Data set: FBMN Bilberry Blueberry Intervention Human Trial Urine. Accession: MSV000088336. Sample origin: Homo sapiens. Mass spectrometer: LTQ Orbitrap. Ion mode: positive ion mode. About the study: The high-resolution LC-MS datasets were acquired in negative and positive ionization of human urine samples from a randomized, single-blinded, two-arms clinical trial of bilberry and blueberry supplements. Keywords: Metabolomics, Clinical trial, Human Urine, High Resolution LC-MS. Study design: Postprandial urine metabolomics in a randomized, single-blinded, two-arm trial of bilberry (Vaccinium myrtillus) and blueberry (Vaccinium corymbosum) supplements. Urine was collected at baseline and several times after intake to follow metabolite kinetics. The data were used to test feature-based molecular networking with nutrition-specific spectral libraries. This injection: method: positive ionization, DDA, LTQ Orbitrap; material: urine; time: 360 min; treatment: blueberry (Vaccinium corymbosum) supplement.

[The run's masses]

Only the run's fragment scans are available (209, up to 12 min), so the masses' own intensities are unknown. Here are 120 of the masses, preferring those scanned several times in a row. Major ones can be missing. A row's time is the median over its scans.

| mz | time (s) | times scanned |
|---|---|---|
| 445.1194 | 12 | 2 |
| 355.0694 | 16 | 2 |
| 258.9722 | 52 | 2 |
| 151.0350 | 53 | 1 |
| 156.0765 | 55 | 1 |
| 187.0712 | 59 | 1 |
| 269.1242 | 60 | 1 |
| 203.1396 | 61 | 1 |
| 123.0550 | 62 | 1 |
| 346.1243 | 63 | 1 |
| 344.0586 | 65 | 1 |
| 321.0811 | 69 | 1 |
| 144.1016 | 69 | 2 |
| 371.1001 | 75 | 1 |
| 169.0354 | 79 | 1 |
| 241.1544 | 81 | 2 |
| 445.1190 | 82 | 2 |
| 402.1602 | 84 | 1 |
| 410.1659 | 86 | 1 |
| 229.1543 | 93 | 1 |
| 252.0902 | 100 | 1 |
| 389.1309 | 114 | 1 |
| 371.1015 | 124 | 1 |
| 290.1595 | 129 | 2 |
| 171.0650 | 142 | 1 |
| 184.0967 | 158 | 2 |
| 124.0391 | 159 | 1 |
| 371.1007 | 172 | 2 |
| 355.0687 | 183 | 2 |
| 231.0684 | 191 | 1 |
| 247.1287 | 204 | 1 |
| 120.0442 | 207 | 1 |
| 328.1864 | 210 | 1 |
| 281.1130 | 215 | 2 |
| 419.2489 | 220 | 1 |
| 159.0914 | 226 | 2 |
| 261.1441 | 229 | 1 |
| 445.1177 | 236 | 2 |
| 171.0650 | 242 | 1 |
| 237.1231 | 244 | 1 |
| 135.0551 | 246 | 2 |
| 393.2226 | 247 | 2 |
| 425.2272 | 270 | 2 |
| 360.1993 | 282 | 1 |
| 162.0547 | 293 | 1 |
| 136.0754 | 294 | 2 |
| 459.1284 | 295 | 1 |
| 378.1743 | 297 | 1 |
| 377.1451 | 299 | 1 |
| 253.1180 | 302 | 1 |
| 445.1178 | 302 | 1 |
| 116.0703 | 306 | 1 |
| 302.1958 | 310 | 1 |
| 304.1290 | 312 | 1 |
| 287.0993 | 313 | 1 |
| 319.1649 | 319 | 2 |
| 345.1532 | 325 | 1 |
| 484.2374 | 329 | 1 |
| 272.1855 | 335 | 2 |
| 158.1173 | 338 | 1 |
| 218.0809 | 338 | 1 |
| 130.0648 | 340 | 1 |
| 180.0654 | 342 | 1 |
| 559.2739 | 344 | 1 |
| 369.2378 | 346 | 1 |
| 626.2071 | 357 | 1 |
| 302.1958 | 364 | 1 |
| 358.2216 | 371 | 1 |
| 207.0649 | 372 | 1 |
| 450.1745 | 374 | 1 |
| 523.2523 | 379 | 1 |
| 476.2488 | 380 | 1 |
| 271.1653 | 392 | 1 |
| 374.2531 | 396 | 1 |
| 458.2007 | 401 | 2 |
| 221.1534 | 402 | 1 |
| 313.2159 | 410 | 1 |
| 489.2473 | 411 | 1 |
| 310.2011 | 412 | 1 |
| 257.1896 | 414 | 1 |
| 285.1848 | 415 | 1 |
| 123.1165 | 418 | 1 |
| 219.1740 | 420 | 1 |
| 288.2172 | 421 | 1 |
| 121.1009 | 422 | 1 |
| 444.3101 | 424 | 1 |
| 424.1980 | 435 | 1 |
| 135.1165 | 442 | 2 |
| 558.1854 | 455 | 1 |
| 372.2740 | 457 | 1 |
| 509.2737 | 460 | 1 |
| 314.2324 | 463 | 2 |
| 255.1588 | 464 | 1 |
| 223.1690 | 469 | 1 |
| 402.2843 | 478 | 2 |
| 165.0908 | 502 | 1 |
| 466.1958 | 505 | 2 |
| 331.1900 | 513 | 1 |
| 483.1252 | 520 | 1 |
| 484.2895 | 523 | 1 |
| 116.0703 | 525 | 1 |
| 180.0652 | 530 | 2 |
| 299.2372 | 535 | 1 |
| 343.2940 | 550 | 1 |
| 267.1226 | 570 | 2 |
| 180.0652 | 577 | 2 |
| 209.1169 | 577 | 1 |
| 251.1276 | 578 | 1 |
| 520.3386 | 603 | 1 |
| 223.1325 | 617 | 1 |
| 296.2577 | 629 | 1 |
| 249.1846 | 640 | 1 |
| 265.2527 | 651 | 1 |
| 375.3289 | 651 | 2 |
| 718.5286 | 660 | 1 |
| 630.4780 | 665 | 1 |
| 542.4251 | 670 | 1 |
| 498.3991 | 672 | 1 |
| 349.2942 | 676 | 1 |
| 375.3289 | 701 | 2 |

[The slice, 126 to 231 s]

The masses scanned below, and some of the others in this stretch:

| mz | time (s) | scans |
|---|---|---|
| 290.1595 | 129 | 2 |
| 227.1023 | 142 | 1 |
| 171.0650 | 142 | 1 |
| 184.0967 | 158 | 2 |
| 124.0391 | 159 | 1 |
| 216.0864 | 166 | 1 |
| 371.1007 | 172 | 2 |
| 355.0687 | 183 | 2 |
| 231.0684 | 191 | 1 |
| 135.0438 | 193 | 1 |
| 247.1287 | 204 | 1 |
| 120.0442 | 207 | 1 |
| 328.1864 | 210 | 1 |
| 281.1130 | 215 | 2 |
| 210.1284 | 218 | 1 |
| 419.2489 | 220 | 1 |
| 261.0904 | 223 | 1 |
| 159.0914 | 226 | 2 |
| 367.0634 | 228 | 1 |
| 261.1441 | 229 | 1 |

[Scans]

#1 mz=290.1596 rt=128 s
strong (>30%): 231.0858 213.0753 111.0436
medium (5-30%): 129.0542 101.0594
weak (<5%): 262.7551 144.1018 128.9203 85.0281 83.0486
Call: Composition C13H24NO6+; not identified further. Class: Fatty Acyls.
Fragment ions:
  231.0858 C10H15O6+ (loss of C3H9N)
  213.0753 C10H13O5+
  129.0542 C6H9O3+
  111.0436 C6H7O2+
  101.0594 C5H9O2+
  85.0281 C4H5O2+

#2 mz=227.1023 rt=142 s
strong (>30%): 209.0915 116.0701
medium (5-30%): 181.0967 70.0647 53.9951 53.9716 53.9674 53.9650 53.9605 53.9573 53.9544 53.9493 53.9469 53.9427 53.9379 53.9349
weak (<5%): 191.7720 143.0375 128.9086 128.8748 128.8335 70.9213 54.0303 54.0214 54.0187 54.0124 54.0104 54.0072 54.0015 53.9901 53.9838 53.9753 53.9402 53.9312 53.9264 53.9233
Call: C10H15N2O4+; most likely C10H14N2O4 as [M+H]+. No structure assigned. Class: Carboxylic acids and derivatives.
Fragment ions:
  209.0915 C10H13N2O3+ (loss of H2O)
  181.0967 C9H13N2O2+ (loss of CH2O2)
  116.0701 C5H10NO2+
  70.0647 C4H8N+

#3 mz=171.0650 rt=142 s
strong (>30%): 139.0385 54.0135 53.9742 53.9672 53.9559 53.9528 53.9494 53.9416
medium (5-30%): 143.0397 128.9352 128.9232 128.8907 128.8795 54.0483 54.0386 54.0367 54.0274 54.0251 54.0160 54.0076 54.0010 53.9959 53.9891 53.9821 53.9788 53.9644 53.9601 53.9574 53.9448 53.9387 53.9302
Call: Composition C8H11O4+; not identified further. Some main peaks are unassigned, so the spectrum may be mixed.

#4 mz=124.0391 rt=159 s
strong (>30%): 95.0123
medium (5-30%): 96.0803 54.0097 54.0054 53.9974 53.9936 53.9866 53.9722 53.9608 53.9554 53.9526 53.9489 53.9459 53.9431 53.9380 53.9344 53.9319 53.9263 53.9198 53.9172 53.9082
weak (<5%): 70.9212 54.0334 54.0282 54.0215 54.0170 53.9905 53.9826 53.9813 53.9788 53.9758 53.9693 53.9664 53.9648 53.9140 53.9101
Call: Best ion formula, uncertain: C6H6NO2+.
Fragment ions:
  95.0123 C5H3O2+ (loss of CH3N)
  53.9974 C2NO+ (loss of C4H6O)

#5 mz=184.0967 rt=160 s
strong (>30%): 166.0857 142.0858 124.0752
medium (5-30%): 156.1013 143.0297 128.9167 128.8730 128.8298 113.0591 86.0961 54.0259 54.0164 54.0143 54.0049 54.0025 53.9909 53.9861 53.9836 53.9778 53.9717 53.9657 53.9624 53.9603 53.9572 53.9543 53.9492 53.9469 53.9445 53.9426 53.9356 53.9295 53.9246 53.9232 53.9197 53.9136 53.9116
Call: Composition C9H14NO3+; not identified further. This ion alone may not settle the call.
Fragment ions:
  166.0857 C9H12NO2+ (loss of H2O)
  156.1013 C8H14NO2+ (loss of CO)
  142.0858 C7H12NO2+ (loss of C2H2O)
  124.0752 C7H10NO+ (loss of C2H4O2)
  113.0591 C6H9O2+ (loss of C3H5NO)
  86.0961 C5H12N+ (loss of C4H2O3)

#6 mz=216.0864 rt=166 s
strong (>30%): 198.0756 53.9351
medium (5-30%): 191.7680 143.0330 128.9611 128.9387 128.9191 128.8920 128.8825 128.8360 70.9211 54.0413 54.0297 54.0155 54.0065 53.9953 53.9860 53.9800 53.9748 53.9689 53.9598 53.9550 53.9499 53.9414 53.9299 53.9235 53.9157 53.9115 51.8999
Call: Best ion formula, uncertain: C9H14NO5+. Some main peaks are unassigned, so the spectrum may be mixed.

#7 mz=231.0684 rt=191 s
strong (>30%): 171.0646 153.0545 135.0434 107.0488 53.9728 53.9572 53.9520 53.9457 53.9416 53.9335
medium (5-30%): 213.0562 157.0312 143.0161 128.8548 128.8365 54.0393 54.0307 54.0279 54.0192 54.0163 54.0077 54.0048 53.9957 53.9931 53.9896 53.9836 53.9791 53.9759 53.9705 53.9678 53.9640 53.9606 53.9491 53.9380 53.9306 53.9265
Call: Best ion formula, uncertain: C10H15O4S+. Some main peaks are unassigned, so the spectrum may be mixed.

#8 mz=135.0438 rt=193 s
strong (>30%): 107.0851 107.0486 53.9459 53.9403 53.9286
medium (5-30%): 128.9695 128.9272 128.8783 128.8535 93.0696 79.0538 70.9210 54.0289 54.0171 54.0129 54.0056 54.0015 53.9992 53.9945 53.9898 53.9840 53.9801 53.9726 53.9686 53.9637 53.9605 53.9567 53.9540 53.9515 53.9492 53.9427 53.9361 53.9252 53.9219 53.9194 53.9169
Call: Composition C8H7O2+; not identified further. Some main peaks are unassigned, so the spectrum may be mixed.

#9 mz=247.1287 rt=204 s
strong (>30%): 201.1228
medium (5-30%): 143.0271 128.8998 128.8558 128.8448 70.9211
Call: C10H19N2O5+; most likely C10H18N2O5 as [M+H]+. No structure assigned. A better scan would help confirm this.
Fragment ions:
  201.1228 C9H17N2O3+ (loss of CH2O2)

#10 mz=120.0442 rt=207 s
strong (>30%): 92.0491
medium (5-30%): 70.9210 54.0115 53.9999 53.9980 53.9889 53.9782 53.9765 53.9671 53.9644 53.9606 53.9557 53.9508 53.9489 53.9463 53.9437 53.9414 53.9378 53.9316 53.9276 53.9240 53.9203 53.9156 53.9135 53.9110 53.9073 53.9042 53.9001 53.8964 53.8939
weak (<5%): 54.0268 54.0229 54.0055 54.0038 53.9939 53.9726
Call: Best ion formula, uncertain: C7H6NO+. A better scan would help confirm this. Some main peaks are unassigned, so the spectrum may be mixed.

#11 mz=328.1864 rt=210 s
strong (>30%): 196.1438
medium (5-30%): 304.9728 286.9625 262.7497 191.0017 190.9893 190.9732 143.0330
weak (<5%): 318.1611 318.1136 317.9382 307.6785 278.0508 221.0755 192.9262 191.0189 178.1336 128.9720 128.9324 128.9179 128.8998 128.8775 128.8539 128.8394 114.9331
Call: Best ion formula, uncertain: C15H26N3O5+.
Fragment ions:
  196.1438 C10H18N3O+
  178.1336 C10H16N3+

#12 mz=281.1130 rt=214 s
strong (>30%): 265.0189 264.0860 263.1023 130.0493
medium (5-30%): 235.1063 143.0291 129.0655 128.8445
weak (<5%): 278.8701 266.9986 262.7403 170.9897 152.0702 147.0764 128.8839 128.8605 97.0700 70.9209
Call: C13H17N2O5+; most likely C13H16N2O5 as [M+H]+. No structure assigned. Class: Carboxylic acids and derivatives.
Fragment ions:
  264.0860 C13H14NO5+ (loss of NH3)
  263.1023 C13H15N2O4+ (loss of H2O)
  235.1063 C12H15N2O3+ (loss of CH2O2)
  152.0702 C8H10NO2+
  130.0493 C5H8NO3+
  129.0655 C5H9N2O2+

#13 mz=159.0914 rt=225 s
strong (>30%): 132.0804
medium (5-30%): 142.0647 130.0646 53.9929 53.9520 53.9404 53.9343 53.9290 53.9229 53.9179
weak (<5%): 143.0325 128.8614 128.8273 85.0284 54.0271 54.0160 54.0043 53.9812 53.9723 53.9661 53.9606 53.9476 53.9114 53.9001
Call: C10H11N2+; most likely C10H10N2 as [M+H]+. No structure assigned.
Fragment ions:
  142.0647 C10H8N+ (loss of NH3)
  132.0804 C9H10N+ (loss of HCN)
  130.0646 C9H8N+ (loss of CH3N)

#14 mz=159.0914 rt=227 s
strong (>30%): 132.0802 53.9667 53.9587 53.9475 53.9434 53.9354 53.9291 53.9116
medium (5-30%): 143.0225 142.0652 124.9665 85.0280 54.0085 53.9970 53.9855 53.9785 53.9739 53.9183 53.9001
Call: Composition C10H11N2+; not identified further. Some main peaks are unassigned, so the spectrum may be mixed.

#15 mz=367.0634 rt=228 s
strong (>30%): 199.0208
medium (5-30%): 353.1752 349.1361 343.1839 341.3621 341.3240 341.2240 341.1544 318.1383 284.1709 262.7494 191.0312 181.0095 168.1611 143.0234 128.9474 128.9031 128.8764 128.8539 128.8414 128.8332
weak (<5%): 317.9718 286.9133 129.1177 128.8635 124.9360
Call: C14H16NaO10+; most likely C14H16O10 as [M+Na]+. No structure assigned.
Fragment ions:
  199.0208 C6H8NaO6+
  191.0312 C8H8NaO4+
  181.0095 C6H6NaO5+

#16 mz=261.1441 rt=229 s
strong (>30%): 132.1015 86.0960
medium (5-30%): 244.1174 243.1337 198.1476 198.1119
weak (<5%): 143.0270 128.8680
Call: Tentatively 2-[[(4S)-4-amino-4-carboxybutanoyl]amino]hexanoic acid, CCCCC(NC(=O)CCC(N)C(=O)O)C(=O)O or a related isomer (C11H20N2O5, [M+H]+). Class: Carboxylic acids and derivatives.
Fragment ions:
  244.1174 C11H18NO5+ (loss of NH3)
  243.1337 C11H19N2O4+ (loss of H2O)
  198.1119 C10H16NO3+ (loss of CH5NO2)
  132.1015 C6H14NO2+
  86.0960 C5H12N+

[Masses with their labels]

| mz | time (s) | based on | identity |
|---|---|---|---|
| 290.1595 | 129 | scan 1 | C13H24NO6+ |
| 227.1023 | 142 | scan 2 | probably C10H14N2O4 [M+H]+ |
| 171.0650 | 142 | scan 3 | probably C8H11O4+ (the spectrum may be mixed) |
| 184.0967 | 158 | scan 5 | probably C9H14NO3+ |
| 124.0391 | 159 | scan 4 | tentatively C6H6NO2+ |
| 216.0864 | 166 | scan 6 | tentatively C9H14NO5+ (the spectrum may be mixed) |
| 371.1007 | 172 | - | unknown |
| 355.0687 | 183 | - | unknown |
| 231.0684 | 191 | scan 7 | tentatively C10H15O4S+ (the spectrum may be mixed) |
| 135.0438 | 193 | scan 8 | probably C8H7O2+ (the spectrum may be mixed) |
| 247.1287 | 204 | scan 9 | probably C10H18N2O5 [M+H]+ |
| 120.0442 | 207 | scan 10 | tentatively C7H6NO+ (the spectrum may be mixed) |
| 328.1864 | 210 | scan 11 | tentatively C15H26N3O5+ |
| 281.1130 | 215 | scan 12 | probably C13H16N2O5 [M+H]+ |
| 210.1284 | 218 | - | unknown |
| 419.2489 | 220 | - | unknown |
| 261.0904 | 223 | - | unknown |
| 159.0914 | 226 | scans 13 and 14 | probably C10H10N2 [M+H]+ |
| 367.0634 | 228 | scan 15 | probably C14H16O10 [M+Na]+ |
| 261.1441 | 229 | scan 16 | tentatively 2-[[(4S)-4-amino-4-carboxybutanoyl]amino]hexanoic acid or an isomer, C11H20N2O5 [M+H]+ |